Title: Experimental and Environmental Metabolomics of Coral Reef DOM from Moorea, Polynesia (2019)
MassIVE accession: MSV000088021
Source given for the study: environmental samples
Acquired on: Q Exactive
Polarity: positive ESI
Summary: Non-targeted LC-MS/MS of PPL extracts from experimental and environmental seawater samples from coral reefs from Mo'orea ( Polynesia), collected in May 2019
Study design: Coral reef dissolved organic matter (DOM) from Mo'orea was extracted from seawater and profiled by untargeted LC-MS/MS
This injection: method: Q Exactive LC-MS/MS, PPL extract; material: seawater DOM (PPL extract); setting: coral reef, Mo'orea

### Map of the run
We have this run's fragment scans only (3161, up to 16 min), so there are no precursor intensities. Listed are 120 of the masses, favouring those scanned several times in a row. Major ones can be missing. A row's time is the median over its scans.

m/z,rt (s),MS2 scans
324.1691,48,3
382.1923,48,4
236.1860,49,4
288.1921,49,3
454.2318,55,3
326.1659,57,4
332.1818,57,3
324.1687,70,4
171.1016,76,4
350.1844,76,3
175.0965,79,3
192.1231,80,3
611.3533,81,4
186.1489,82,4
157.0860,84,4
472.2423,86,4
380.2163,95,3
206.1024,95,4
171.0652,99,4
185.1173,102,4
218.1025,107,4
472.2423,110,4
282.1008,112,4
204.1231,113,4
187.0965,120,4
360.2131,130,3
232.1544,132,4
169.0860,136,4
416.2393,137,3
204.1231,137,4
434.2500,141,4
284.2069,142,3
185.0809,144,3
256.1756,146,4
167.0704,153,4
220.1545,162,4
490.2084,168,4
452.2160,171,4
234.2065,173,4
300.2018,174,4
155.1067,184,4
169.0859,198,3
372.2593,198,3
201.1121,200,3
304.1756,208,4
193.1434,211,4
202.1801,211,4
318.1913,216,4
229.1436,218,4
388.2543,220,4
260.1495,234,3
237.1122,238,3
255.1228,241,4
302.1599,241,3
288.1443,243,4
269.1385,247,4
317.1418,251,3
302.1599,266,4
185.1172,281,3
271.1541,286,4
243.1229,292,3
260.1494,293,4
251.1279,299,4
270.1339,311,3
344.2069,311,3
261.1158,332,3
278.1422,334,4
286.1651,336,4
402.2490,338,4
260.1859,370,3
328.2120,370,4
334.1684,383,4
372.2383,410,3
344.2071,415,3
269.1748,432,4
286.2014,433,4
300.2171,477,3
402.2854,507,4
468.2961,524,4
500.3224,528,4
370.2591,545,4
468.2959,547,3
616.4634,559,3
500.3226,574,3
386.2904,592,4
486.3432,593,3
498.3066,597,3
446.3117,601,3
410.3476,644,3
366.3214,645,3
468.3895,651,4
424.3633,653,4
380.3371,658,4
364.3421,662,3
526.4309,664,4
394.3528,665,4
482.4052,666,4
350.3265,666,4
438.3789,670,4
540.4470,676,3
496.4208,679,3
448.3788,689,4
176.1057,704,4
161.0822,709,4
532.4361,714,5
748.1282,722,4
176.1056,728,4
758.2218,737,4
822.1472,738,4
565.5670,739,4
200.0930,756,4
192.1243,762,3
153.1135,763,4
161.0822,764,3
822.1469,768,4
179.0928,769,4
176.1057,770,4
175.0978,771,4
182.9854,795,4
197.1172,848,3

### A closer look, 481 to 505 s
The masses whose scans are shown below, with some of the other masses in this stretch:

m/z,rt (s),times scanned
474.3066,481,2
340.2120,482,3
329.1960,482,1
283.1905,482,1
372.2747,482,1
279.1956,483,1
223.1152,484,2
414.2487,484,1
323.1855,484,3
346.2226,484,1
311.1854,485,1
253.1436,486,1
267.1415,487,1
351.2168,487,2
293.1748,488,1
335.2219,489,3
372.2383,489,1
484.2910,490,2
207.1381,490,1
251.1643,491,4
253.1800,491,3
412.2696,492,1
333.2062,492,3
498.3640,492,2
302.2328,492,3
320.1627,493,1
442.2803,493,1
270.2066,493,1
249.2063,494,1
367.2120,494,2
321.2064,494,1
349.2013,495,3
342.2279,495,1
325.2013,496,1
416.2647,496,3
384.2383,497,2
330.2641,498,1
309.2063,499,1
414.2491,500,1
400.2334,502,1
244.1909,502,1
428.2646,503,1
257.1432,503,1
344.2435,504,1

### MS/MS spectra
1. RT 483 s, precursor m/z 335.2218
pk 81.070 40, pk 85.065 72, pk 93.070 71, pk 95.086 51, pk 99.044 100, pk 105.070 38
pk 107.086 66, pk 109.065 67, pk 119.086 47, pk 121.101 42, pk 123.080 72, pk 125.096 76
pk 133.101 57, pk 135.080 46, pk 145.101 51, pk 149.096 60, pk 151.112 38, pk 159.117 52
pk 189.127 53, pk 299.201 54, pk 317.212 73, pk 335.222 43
Ion formula C20H31O4+; adduct and structure open. Confidence 1.00.
Assigned peaks: m/z 81.070 C6H9+; m/z 85.065 C5H9O+; m/z 93.070 C7H9+; m/z 95.086 C7H11+; m/z 99.044 C5H7O2+; m/z 105.070 C8H9+; m/z 107.086 C8H11+; m/z 109.065 C7H9O+; m/z 119.086 C9H11+; m/z 125.096 C8H13O+; m/z 151.112 C10H15O+; m/z 159.117 C12H15+; m/z 189.127 C13H17O+; m/z 299.201 C20H27O2+ (2 H2O lost); m/z 317.212 C20H29O3+ (H2O lost); m/z 335.222 C20H31O4+ (precursor)

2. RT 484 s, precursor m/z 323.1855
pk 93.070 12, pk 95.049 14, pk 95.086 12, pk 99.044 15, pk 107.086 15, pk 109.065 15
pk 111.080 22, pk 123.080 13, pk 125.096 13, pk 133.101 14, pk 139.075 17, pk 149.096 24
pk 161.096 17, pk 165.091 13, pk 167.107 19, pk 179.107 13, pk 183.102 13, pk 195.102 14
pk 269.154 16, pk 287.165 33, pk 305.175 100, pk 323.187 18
Ion formula C18H27O5+; adduct and structure open. Confidence 0.99.
Assigned peaks: m/z 93.070 C7H9+; m/z 95.049 C6H7O+; m/z 95.086 C7H11+; m/z 99.044 C5H7O2+; m/z 107.086 C8H11+; m/z 109.065 C7H9O+; m/z 111.080 C7H11O+; m/z 125.096 C8H13O+; m/z 139.075 C8H11O2+; m/z 161.096 C11H13O+; m/z 165.091 C10H13O2+; m/z 167.107 C10H15O2+; m/z 179.107 C11H15O2+; m/z 183.102 C10H15O3+; m/z 195.102 C11H15O3+; m/z 269.154 C18H21O2+ (3 H2O lost); m/z 287.165 C18H23O3+ (2 H2O lost); m/z 305.175 C18H25O4+ (H2O lost); m/z 323.187 C18H27O5+ (precursor)

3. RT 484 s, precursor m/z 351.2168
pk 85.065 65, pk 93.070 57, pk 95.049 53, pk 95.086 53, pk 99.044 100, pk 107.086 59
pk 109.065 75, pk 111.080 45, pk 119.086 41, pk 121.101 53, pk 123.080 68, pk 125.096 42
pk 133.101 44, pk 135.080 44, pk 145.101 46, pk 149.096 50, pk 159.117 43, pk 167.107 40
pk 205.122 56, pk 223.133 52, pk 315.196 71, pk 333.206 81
Ion formula C20H31O5+; adduct and structure open. Another ion of the same compound would help confirm this. Confidence 0.98.
Assigned peaks: m/z 85.065 C5H9O+; m/z 93.070 C7H9+; m/z 95.049 C6H7O+; m/z 95.086 C7H11+; m/z 99.044 C5H7O2+; m/z 107.086 C8H11+; m/z 109.065 C7H9O+; m/z 111.080 C7H11O+; m/z 119.086 C9H11+; m/z 125.096 C8H13O+; m/z 159.117 C12H15+; m/z 167.107 C10H15O2+; m/z 205.122 C13H17O2+; m/z 223.133 C13H19O3+; m/z 315.196 C20H27O3+ (2 H2O lost); m/z 333.206 C20H29O4+ (H2O lost)

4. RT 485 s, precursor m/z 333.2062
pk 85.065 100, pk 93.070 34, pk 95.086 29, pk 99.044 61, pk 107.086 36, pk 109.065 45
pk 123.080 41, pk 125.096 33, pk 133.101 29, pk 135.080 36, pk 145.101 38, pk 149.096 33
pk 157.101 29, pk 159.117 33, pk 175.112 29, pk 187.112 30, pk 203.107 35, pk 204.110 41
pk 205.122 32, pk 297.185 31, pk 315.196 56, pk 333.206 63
Ion formula C20H29O4+; adduct and structure open. Confidence 1.00.
Assigned peaks: m/z 85.065 C5H9O+; m/z 93.070 C7H9+; m/z 95.086 C7H11+; m/z 99.044 C5H7O2+; m/z 107.086 C8H11+; m/z 109.065 C7H9O+; m/z 125.096 C8H13O+; m/z 157.101 C12H13+; m/z 159.117 C12H15+; m/z 175.112 C12H15O+; m/z 187.112 C13H15O+; m/z 203.107 C13H15O2+; m/z 205.122 C13H17O2+; m/z 297.185 C20H25O2+ (2 H2O lost); m/z 315.196 C20H27O3+ (H2O lost); m/z 333.206 C20H29O4+ (precursor)

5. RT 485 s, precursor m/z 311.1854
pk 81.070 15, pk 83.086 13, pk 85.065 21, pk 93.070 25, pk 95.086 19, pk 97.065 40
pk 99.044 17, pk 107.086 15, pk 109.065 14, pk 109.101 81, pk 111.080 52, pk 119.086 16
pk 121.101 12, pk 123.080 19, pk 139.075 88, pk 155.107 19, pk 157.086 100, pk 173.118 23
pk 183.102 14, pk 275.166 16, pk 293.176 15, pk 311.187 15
Ion formula C17H27O5+; adduct and structure open. Confidence 0.99.
Assigned peaks: m/z 81.070 C6H9+; m/z 83.086 C6H11+; m/z 85.065 C5H9O+; m/z 93.070 C7H9+; m/z 95.086 C7H11+; m/z 97.065 C6H9O+; m/z 99.044 C5H7O2+; m/z 107.086 C8H11+; m/z 109.065 C7H9O+; m/z 109.101 C8H13+; m/z 111.080 C7H11O+; m/z 119.086 C9H11+; m/z 139.075 C8H11O2+; m/z 155.107 C9H15O2+; m/z 157.086 C8H13O3+; m/z 173.118 C9H17O3+; m/z 183.102 C10H15O3+; m/z 311.187 C17H27O5+ (precursor)

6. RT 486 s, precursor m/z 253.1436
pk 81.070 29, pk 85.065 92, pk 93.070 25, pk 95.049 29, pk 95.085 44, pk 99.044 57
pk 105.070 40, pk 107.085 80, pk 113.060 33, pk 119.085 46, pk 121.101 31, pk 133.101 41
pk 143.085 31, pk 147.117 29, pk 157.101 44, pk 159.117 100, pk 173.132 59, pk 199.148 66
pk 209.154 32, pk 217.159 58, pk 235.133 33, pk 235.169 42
Likely formula C14H20O4 ([M+H]+, ion C14H21O4+). Confidence 0.82.
Assigned peaks: m/z 81.070 C6H9+; m/z 85.065 C5H9O+; m/z 93.070 C7H9+; m/z 95.049 C6H7O+; m/z 95.085 C7H11+; m/z 99.044 C5H7O2+; m/z 105.070 C8H9+; m/z 107.085 C8H11+; m/z 113.060 C6H9O2+; m/z 119.085 C9H11+; m/z 143.085 C11H11+; m/z 147.117 C11H15+; m/z 157.101 C12H13+; m/z 159.117 C12H15+ (C2H6O4 lost); m/z 173.132 C13H17+ (CH4O4 lost); m/z 209.154 C13H21O2+ (CO2 lost); m/z 235.133 C14H19O3+ (H2O lost)

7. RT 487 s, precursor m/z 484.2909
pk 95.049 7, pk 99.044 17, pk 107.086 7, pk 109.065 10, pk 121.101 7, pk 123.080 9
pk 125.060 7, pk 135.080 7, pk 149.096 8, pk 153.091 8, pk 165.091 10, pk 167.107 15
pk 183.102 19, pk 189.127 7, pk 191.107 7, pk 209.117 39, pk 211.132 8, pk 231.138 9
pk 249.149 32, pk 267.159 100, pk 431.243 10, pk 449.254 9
Likely formula C25H38O8 ([M+NH4]+, ion C25H42NO8+). Confidence 0.96.
Assigned peaks: m/z 95.049 C6H7O+; m/z 99.044 C5H7O2+; m/z 107.086 C8H11+; m/z 109.065 C7H9O+; m/z 125.060 C7H9O2+; m/z 153.091 C9H13O2+; m/z 165.091 C10H13O2+; m/z 167.107 C10H15O2+; m/z 183.102 C10H15O3+; m/z 189.127 C13H17O+; m/z 191.107 C12H15O2+; m/z 209.117 C12H17O3+; m/z 211.132 C12H19O3+; m/z 231.138 C15H19O2+; m/z 249.149 C15H21O3+; m/z 267.159 C15H23O4+; m/z 431.243 C25H35O6+ (2 H2O + NH3 lost); m/z 449.254 C25H37O7+ (H2O + NH3 lost)

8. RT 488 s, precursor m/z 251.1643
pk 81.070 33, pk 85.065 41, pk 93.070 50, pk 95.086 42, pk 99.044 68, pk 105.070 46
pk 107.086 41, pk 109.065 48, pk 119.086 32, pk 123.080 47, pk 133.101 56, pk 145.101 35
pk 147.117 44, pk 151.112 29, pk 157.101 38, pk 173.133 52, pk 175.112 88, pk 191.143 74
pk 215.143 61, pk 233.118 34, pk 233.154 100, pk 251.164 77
Ion formula C15H23O3+; adduct and structure open. Confidence 1.00.
Assigned peaks: m/z 81.070 C6H9+; m/z 85.065 C5H9O+; m/z 93.070 C7H9+; m/z 95.086 C7H11+; m/z 99.044 C5H7O2+; m/z 105.070 C8H9+; m/z 107.086 C8H11+; m/z 109.065 C7H9O+; m/z 119.086 C9H11+; m/z 147.117 C11H15+; m/z 151.112 C10H15O+; m/z 157.101 C12H13+; m/z 173.133 C13H17+ (C2H6O3 lost); m/z 175.112 C12H15O+ (C3H8O2 lost); m/z 191.143 C13H19O+ (C2H4O2 lost); m/z 215.143 C15H19O+ (2 H2O lost); m/z 233.154 C15H21O2+ (H2O lost); m/z 251.164 C15H23O3+ (precursor)

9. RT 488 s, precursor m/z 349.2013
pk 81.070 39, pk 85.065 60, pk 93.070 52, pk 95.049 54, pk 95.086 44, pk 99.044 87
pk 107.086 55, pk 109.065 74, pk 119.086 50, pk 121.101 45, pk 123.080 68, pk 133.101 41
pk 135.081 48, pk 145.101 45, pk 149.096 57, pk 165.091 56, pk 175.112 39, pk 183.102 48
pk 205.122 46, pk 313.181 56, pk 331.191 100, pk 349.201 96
Ion formula C20H29O5+; adduct and structure open. Confidence 0.99.
Assigned peaks: m/z 81.070 C6H9+; m/z 85.065 C5H9O+; m/z 93.070 C7H9+; m/z 95.049 C6H7O+; m/z 95.086 C7H11+; m/z 99.044 C5H7O2+; m/z 107.086 C8H11+; m/z 109.065 C7H9O+; m/z 119.086 C9H11+; m/z 165.091 C10H13O2+; m/z 175.112 C12H15O+; m/z 183.102 C10H15O3+; m/z 205.122 C13H17O2+; m/z 313.181 C20H25O3+ (2 H2O lost); m/z 331.191 C20H27O4+ (H2O lost); m/z 349.201 C20H29O5+ (precursor)

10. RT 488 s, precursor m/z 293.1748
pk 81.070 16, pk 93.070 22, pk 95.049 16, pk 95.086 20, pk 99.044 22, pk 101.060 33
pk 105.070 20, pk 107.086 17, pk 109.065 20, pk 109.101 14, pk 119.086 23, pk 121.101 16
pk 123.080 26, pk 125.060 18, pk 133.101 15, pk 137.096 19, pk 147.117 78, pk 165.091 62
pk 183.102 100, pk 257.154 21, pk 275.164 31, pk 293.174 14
Ion formula C17H25O4+; adduct and structure open. Confidence 1.00.
Assigned peaks: m/z 81.070 C6H9+; m/z 93.070 C7H9+; m/z 95.049 C6H7O+; m/z 95.086 C7H11+; m/z 99.044 C5H7O2+; m/z 101.060 C5H9O2+; m/z 105.070 C8H9+; m/z 107.086 C8H11+; m/z 109.065 C7H9O+; m/z 109.101 C8H13+; m/z 119.086 C9H11+; m/z 125.060 C7H9O2+; m/z 137.096 C9H13O+; m/z 147.117 C11H15+; m/z 165.091 C10H13O2+; m/z 183.102 C10H15O3+; m/z 257.154 C17H21O2+ (2 H2O lost); m/z 275.164 C17H23O3+ (H2O lost); m/z 293.174 C17H25O4+ (precursor)

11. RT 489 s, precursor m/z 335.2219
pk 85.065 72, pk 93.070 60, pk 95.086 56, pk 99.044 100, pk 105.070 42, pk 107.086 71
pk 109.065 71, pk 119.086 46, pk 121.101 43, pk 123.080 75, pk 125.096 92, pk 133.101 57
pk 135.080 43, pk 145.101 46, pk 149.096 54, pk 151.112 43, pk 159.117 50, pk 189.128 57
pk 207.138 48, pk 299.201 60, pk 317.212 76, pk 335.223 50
Ion formula C20H31O4+; adduct and structure open. Confidence 1.00.
Assigned peaks: m/z 85.065 C5H9O+; m/z 93.070 C7H9+; m/z 95.086 C7H11+; m/z 99.044 C5H7O2+; m/z 105.070 C8H9+; m/z 107.086 C8H11+; m/z 109.065 C7H9O+; m/z 119.086 C9H11+; m/z 125.096 C8H13O+; m/z 151.112 C10H15O+; m/z 159.117 C12H15+; m/z 189.128 C13H17O+; m/z 207.138 C13H19O2+; m/z 299.201 C20H27O2+ (2 H2O lost); m/z 317.212 C20H29O3+ (H2O lost); m/z 335.223 C20H31O4+ (precursor)

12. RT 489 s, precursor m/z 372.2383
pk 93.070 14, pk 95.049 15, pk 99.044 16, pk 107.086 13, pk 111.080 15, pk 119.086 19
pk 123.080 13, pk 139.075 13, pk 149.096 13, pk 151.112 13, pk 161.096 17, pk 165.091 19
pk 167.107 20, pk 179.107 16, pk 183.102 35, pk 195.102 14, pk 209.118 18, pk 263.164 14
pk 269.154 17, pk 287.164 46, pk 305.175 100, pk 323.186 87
Likely formula C19H30O6 ([M+NH4]+, ion C19H34NO6+). Confidence 1.00.
Assigned peaks: m/z 93.070 C7H9+; m/z 95.049 C6H7O+; m/z 99.044 C5H7O2+; m/z 107.086 C8H11+; m/z 111.080 C7H11O+; m/z 119.086 C9H11+; m/z 139.075 C8H11O2+; m/z 151.112 C10H15O+; m/z 161.096 C11H13O+; m/z 165.091 C10H13O2+; m/z 167.107 C10H15O2+; m/z 179.107 C11H15O2+; m/z 183.102 C10H15O3+; m/z 195.102 C11H15O3+; m/z 209.118 C12H17O3+; m/z 263.164 C16H23O3+; m/z 269.154 C18H21O2+; m/z 287.164 C18H23O3+; m/z 305.175 C18H25O4+; m/z 323.186 C18H27O5+

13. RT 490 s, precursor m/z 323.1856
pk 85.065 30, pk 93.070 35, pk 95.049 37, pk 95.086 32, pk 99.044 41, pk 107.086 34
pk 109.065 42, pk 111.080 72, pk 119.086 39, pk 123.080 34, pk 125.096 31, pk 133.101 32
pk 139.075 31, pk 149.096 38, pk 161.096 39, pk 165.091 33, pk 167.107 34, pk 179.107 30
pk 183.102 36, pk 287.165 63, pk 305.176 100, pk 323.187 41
Ion formula C18H27O5+; adduct and structure open. Confidence 0.98.
Assigned peaks: m/z 85.065 C5H9O+; m/z 93.070 C7H9+; m/z 95.049 C6H7O+; m/z 95.086 C7H11+; m/z 99.044 C5H7O2+; m/z 107.086 C8H11+; m/z 109.065 C7H9O+; m/z 111.080 C7H11O+; m/z 119.086 C9H11+; m/z 125.096 C8H13O+; m/z 139.075 C8H11O2+; m/z 161.096 C11H13O+; m/z 165.091 C10H13O2+; m/z 167.107 C10H15O2+; m/z 179.107 C11H15O2+; m/z 183.102 C10H15O3+; m/z 287.165 C18H23O3+ (2 H2O lost); m/z 305.176 C18H25O4+ (H2O lost); m/z 323.187 C18H27O5+ (precursor)

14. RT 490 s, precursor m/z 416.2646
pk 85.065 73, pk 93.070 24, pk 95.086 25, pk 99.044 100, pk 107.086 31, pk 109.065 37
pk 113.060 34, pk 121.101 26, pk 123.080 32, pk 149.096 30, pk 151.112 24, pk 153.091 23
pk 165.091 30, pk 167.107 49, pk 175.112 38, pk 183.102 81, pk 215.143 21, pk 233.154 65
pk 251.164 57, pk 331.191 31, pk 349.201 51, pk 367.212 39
Likely formula C21H34O7 ([M+NH4]+, ion C21H38NO7+). Confidence 0.96.
Assigned peaks: m/z 85.065 C5H9O+; m/z 93.070 C7H9+; m/z 95.086 C7H11+; m/z 99.044 C5H7O2+; m/z 107.086 C8H11+; m/z 109.065 C7H9O+; m/z 113.060 C6H9O2+; m/z 151.112 C10H15O+; m/z 153.091 C9H13O2+; m/z 165.091 C10H13O2+; m/z 167.107 C10H15O2+; m/z 175.112 C12H15O+; m/z 183.102 C10H15O3+; m/z 215.143 C15H19O+; m/z 251.164 C15H23O3+; m/z 331.191 C20H27O4+; m/z 349.201 C20H29O5+; m/z 367.212 C20H31O6+

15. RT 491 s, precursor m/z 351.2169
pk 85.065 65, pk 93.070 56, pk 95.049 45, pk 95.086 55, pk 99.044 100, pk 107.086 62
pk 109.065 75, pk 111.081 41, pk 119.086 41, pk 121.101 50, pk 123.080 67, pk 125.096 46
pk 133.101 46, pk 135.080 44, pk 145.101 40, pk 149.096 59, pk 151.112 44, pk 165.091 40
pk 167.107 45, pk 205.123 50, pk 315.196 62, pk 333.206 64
Ion formula C20H31O5+; adduct and structure open. Confidence 0.95.
Assigned peaks: m/z 85.065 C5H9O+; m/z 93.070 C7H9+; m/z 95.049 C6H7O+; m/z 95.086 C7H11+; m/z 99.044 C5H7O2+; m/z 107.086 C8H11+; m/z 109.065 C7H9O+; m/z 111.081 C7H11O+; m/z 119.086 C9H11+; m/z 125.096 C8H13O+; m/z 151.112 C10H15O+; m/z 165.091 C10H13O2+; m/z 167.107 C10H15O2+; m/z 205.123 C13H17O2+; m/z 315.196 C20H27O3+ (2 H2O lost); m/z 333.206 C20H29O4+ (H2O lost)

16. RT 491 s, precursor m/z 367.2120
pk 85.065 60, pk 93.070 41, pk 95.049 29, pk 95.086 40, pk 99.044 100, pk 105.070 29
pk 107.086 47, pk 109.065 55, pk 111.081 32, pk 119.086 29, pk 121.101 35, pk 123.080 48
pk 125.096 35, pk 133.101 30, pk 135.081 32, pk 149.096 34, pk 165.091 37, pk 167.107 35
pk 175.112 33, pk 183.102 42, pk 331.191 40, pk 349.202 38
Ion formula C20H31O6+; adduct and structure open. Confidence 0.97.
Assigned peaks: m/z 85.065 C5H9O+; m/z 93.070 C7H9+; m/z 95.049 C6H7O+; m/z 95.086 C7H11+; m/z 99.044 C5H7O2+; m/z 105.070 C8H9+; m/z 107.086 C8H11+; m/z 109.065 C7H9O+; m/z 111.081 C7H11O+; m/z 119.086 C9H11+; m/z 125.096 C8H13O+; m/z 165.091 C10H13O2+; m/z 167.107 C10H15O2+; m/z 175.112 C12H15O+; m/z 183.102 C10H15O3+; m/z 331.191 C20H27O4+ (2 H2O lost); m/z 349.202 C20H29O5+ (H2O lost)

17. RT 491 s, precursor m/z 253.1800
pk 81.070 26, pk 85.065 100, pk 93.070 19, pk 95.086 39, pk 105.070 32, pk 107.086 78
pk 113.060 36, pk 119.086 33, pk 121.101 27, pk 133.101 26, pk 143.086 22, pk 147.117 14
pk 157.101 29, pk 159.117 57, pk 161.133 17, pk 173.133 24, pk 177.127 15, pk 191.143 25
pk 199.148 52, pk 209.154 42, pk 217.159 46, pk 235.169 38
Ion formula C15H25O3+; adduct and structure open. Confidence 1.00.
Assigned peaks: m/z 81.070 C6H9+; m/z 85.065 C5H9O+; m/z 93.070 C7H9+; m/z 95.086 C7H11+; m/z 105.070 C8H9+; m/z 107.086 C8H11+; m/z 113.060 C6H9O2+; m/z 119.086 C9H11+; m/z 147.117 C11H15+; m/z 157.101 C12H13+; m/z 159.117 C12H15+; m/z 161.133 C12H17+ (C3H8O3 lost); m/z 173.133 C13H17+; m/z 177.127 C12H17O+ (C3H8O2 lost); m/z 191.143 C13H19O+ (C2H6O2 lost); m/z 199.148 C15H19+ (3 H2O lost); m/z 209.154 C13H21O2+ (C2H4O lost); m/z 217.159 C15H21O+ (2 H2O lost); m/z 235.169 C15H23O2+ (H2O lost)

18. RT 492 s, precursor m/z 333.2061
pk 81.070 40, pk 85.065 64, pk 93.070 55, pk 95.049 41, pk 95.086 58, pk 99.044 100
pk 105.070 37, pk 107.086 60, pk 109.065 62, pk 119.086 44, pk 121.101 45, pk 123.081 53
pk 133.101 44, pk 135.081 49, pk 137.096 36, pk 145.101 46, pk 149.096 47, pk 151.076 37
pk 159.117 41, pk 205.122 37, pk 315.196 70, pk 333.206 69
Ion formula C20H29O4+; adduct and structure open. Confidence 1.00.
Assigned peaks: m/z 81.070 C6H9+; m/z 85.065 C5H9O+; m/z 93.070 C7H9+; m/z 95.049 C6H7O+; m/z 95.086 C7H11+; m/z 99.044 C5H7O2+; m/z 105.070 C8H9+; m/z 107.086 C8H11+; m/z 109.065 C7H9O+; m/z 119.086 C9H11+; m/z 137.096 C9H13O+; m/z 151.076 C9H11O2+; m/z 159.117 C12H15+; m/z 205.122 C13H17O2+; m/z 315.196 C20H27O3+ (H2O lost); m/z 333.206 C20H29O4+ (precursor)

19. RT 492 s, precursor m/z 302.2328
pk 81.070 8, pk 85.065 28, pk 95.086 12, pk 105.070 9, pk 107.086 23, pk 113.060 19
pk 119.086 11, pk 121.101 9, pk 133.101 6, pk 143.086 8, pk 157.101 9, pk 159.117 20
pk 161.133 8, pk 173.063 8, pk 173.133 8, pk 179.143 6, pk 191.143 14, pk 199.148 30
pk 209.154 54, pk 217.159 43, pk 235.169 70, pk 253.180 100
Likely formula C16H28O4 ([M+NH4]+, ion C16H32NO4+). Confidence 0.96.
Assigned peaks: m/z 81.070 C6H9+; m/z 85.065 C5H9O+; m/z 95.086 C7H11+; m/z 105.070 C8H9+; m/z 107.086 C8H11+; m/z 113.060 C6H9O2+; m/z 119.086 C9H11+; m/z 143.086 C11H11+; m/z 157.101 C12H13+; m/z 159.117 C12H15+; m/z 161.133 C12H17+; m/z 173.133 C13H17+; m/z 191.143 C13H19O+; m/z 199.148 C15H19+; m/z 209.154 C13H21O2+; m/z 217.159 C15H21O+; m/z 235.169 C15H23O2+; m/z 253.180 C15H25O3+

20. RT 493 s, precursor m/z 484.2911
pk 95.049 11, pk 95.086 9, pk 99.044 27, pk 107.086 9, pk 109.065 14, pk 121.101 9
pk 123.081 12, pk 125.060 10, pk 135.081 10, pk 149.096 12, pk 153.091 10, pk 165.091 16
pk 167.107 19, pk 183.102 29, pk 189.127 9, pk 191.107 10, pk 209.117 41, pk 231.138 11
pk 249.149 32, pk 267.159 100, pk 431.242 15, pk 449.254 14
Likely formula C25H38O8 ([M+NH4]+, ion C25H42NO8+). Confidence 0.97.
Assigned peaks: m/z 95.049 C6H7O+; m/z 95.086 C7H11+; m/z 99.044 C5H7O2+; m/z 107.086 C8H11+; m/z 109.065 C7H9O+; m/z 125.060 C7H9O2+; m/z 153.091 C9H13O2+; m/z 165.091 C10H13O2+; m/z 167.107 C10H15O2+; m/z 183.102 C10H15O3+; m/z 189.127 C13H17O+; m/z 191.107 C12H15O2+; m/z 209.117 C12H17O3+; m/z 231.138 C15H19O2+; m/z 249.149 C15H21O3+; m/z 267.159 C15H23O4+; m/z 431.242 C25H35O6+ (2 H2O + NH3 lost); m/z 449.254 C25H37O7+ (H2O + NH3 lost)

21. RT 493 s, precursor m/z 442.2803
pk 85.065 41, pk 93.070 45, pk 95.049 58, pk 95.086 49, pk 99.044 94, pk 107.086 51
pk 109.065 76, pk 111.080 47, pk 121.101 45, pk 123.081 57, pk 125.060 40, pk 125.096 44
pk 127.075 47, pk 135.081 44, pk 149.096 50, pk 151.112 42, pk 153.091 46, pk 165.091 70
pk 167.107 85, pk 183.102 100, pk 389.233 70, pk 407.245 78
Likely formula C23H36O7 ([M+NH4]+, ion C23H40NO7+). Confidence 0.95.
Assigned peaks: m/z 85.065 C5H9O+; m/z 93.070 C7H9+; m/z 95.049 C6H7O+; m/z 95.086 C7H11+; m/z 99.044 C5H7O2+; m/z 107.086 C8H11+; m/z 109.065 C7H9O+; m/z 111.080 C7H11O+; m/z 125.060 C7H9O2+; m/z 125.096 C8H13O+; m/z 127.075 C7H11O2+; m/z 151.112 C10H15O+; m/z 153.091 C9H13O2+; m/z 165.091 C10H13O2+; m/z 167.107 C10H15O2+; m/z 183.102 C10H15O3+; m/z 389.233 C23H33O5+ (2 H2O + NH3 lost)

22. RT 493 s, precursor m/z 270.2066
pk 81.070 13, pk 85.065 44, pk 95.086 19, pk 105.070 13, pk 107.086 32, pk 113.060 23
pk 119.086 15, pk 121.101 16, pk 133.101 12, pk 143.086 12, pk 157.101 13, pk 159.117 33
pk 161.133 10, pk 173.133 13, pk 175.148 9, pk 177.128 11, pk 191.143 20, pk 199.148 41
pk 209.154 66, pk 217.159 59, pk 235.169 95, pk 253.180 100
Likely formula C15H24O3 ([M+NH4]+, ion C15H28NO3+). Confidence 0.99.
Assigned peaks: m/z 81.070 C6H9+; m/z 85.065 C5H9O+; m/z 95.086 C7H11+; m/z 105.070 C8H9+; m/z 107.086 C8H11+; m/z 113.060 C6H9O2+; m/z 119.086 C9H11+; m/z 143.086 C11H11+; m/z 157.101 C12H13+; m/z 159.117 C12H15+; m/z 161.133 C12H17+; m/z 173.133 C13H17+; m/z 175.148 C13H19+; m/z 177.128 C12H17O+; m/z 191.143 C13H19O+; m/z 199.148 C15H19+; m/z 209.154 C13H21O2+ (C2H7NO lost); m/z 217.159 C15H21O+ (2 H2O + NH3 lost); m/z 235.169 C15H23O2+ (H2O + NH3 lost); m/z 253.180 C15H25O3+ (NH3 lost)

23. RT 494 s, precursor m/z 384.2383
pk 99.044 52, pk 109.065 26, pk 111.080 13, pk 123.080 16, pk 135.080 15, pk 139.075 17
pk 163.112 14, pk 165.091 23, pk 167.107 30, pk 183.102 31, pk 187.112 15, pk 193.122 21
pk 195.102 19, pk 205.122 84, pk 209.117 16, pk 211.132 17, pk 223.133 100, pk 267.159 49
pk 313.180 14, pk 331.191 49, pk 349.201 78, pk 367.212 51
Likely formula C20H30O6 ([M+NH4]+, ion C20H34NO6+). Confidence 0.98.
Assigned peaks: m/z 99.044 C5H7O2+; m/z 109.065 C7H9O+; m/z 111.080 C7H11O+; m/z 139.075 C8H11O2+; m/z 163.112 C11H15O+; m/z 165.091 C10H13O2+; m/z 167.107 C10H15O2+; m/z 183.102 C10H15O3+; m/z 187.112 C13H15O+; m/z 193.122 C12H17O2+; m/z 195.102 C11H15O3+; m/z 205.122 C13H17O2+; m/z 209.117 C12H17O3+; m/z 211.132 C12H19O3+; m/z 223.133 C13H19O3+; m/z 267.159 C15H23O4+; m/z 313.180 C20H25O3+; m/z 331.191 C20H27O4+ (2 H2O + NH3 lost); m/z 349.201 C20H29O5+ (H2O + NH3 lost); m/z 367.212 C20H31O6+ (NH3 lost)

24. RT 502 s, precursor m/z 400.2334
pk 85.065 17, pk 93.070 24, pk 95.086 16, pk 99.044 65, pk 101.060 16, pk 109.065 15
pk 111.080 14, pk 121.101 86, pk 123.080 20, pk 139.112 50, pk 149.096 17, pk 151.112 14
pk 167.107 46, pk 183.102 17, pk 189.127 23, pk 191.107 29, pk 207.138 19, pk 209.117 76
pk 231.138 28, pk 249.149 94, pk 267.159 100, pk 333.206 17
Likely formula C20H30O7 ([M+NH4]+, ion C20H34NO7+). Confidence 0.96.
Assigned peaks: m/z 85.065 C5H9O+; m/z 93.070 C7H9+; m/z 95.086 C7H11+; m/z 99.044 C5H7O2+; m/z 101.060 C5H9O2+; m/z 109.065 C7H9O+; m/z 111.080 C7H11O+; m/z 139.112 C9H15O+; m/z 151.112 C10H15O+; m/z 167.107 C10H15O2+; m/z 183.102 C10H15O3+; m/z 189.127 C13H17O+; m/z 191.107 C12H15O2+; m/z 207.138 C13H19O2+; m/z 209.117 C12H17O3+; m/z 249.149 C15H21O3+; m/z 267.159 C15H23O4+

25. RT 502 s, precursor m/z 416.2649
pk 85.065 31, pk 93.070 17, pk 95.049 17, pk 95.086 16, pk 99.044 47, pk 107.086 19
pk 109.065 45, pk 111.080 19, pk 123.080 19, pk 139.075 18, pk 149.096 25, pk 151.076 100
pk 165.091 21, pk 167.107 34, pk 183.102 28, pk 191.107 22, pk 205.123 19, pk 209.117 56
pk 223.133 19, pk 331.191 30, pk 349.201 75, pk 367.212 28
Likely formula C21H34O7 ([M+NH4]+, ion C21H38NO7+). Confidence 0.94.
Assigned peaks: m/z 85.065 C5H9O+; m/z 93.070 C7H9+; m/z 95.049 C6H7O+; m/z 95.086 C7H11+; m/z 99.044 C5H7O2+; m/z 107.086 C8H11+; m/z 109.065 C7H9O+; m/z 111.080 C7H11O+; m/z 139.075 C8H11O2+; m/z 151.076 C9H11O2+; m/z 165.091 C10H13O2+; m/z 167.107 C10H15O2+; m/z 183.102 C10H15O3+; m/z 191.107 C12H15O2+; m/z 205.123 C13H17O2+; m/z 209.117 C12H17O3+; m/z 223.133 C13H19O3+; m/z 331.191 C20H27O4+; m/z 349.201 C20H29O5+; m/z 367.212 C20H31O6+

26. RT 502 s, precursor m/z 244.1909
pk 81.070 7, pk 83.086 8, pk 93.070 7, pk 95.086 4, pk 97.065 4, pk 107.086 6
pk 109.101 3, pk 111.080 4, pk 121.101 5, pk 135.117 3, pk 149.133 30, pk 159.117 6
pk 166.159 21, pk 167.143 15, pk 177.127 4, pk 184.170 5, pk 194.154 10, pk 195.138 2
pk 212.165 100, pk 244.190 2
Likely formula C13H25NO3 ([M+H]+, ion C13H26NO3+). Confidence 1.00.
Assigned peaks: m/z 81.070 C6H9+; m/z 83.086 C6H11+; m/z 93.070 C7H9+; m/z 107.086 C8H11+; m/z 111.080 C7H11O+; m/z 149.133 C11H17+; m/z 159.117 C12H15+; m/z 166.159 C11H20N+ (C2H6O3 lost); m/z 167.143 C11H19O+ (C2H7NO2 lost); m/z 177.127 C12H17O+; m/z 184.170 C11H22NO+ (C2H4O2 lost); m/z 194.154 C12H20NO+; m/z 212.165 C12H22NO2+ (CH4O lost); m/z 244.190 C13H26NO3+ (precursor)

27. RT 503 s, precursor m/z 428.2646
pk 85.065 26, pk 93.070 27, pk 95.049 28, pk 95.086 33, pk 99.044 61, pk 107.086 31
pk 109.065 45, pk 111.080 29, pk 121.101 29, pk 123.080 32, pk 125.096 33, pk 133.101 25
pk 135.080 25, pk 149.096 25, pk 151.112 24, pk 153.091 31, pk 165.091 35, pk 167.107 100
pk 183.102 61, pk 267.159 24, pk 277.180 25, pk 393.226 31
Likely formula C22H34O7 ([M+NH4]+, ion C22H38NO7+). Confidence 0.96.
Assigned peaks: m/z 85.065 C5H9O+; m/z 93.070 C7H9+; m/z 95.049 C6H7O+; m/z 95.086 C7H11+; m/z 99.044 C5H7O2+; m/z 107.086 C8H11+; m/z 109.065 C7H9O+; m/z 111.080 C7H11O+; m/z 125.096 C8H13O+; m/z 151.112 C10H15O+; m/z 153.091 C9H13O2+; m/z 165.091 C10H13O2+; m/z 167.107 C10H15O2+; m/z 183.102 C10H15O3+; m/z 267.159 C15H23O4+; m/z 277.180 C17H25O3+

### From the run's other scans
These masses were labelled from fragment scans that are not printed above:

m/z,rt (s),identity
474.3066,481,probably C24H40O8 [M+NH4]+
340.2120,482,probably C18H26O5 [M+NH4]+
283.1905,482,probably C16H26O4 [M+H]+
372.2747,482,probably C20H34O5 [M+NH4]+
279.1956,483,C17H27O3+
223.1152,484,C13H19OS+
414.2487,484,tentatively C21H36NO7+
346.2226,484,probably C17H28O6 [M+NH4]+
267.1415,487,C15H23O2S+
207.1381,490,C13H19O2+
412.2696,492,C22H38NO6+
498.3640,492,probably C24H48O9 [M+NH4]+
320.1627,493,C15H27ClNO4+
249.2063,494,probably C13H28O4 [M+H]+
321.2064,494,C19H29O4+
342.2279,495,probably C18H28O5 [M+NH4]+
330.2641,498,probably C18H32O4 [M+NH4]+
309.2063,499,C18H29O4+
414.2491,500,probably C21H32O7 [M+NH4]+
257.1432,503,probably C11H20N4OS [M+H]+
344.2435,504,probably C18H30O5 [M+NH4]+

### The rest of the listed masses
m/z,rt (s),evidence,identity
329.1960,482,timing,probably [M+H]+ of the molecule that gives 346.2226 (C17H28O6)
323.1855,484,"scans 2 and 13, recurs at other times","C18H27O5+ (perhaps background, or a peak's tail)"
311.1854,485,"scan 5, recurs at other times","C17H27O5+ (perhaps background, or a peak's tail)"
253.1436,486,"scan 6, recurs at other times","probably C14H20O4 [M+H]+ (perhaps background, or a peak's tail)"
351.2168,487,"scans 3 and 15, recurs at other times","probably C20H31O5+ (perhaps background, or a peak's tail)"
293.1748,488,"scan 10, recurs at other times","C17H25O4+ (perhaps background, or a peak's tail)"
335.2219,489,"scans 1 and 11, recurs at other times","C20H31O4+ (perhaps background, or a peak's tail)"
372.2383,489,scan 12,probably C19H30O6 [M+NH4]+
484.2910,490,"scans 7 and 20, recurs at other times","probably C25H38O8 [M+NH4]+ (perhaps background, or a peak's tail)"
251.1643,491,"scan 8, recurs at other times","C15H23O3+ (perhaps background, or a peak's tail)"
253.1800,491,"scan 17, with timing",probably [M+H]+ of the molecule that gives 270.2066 (C15H24O3)
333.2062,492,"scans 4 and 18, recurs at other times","C20H29O4+ (perhaps background, or a peak's tail)"
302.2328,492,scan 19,probably C16H28O4 [M+NH4]+
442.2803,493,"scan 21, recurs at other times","probably C23H36O7 [M+NH4]+ (perhaps background, or a peak's tail)"
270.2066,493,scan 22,probably C15H24O3 [M+NH4]+
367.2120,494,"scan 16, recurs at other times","C20H31O6+ (perhaps background, or a peak's tail)"
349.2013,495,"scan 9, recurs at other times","C20H29O5+ (perhaps background, or a peak's tail)"
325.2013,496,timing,probably [M+H]+ of the molecule that gives 342.2279 (C18H28O5)
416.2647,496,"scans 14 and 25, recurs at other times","probably C21H34O7 [M+NH4]+ (perhaps background, or a peak's tail)"
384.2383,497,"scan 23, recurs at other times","probably C20H30O6 [M+NH4]+ (perhaps background, or a peak's tail)"
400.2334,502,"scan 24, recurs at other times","probably C20H30O7 [M+NH4]+ (perhaps background, or a peak's tail)"
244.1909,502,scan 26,probably C13H25NO3 [M+H]+
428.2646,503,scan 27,probably C22H34O7 [M+NH4]+

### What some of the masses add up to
- At 484 s, 2 masses probably come from one molecule, C17H28O6: 346.2226 [M+NH4]+ and 329.1960 [M+H]+.
- At 493 s, 2 masses probably come from one molecule, C15H24O3: 270.2066 [M+NH4]+ and 253.1800 [M+H]+.
- At 495 s, 2 masses probably come from one molecule, C18H28O5: 342.2279 [M+NH4]+ and 325.2013 [M+H]+.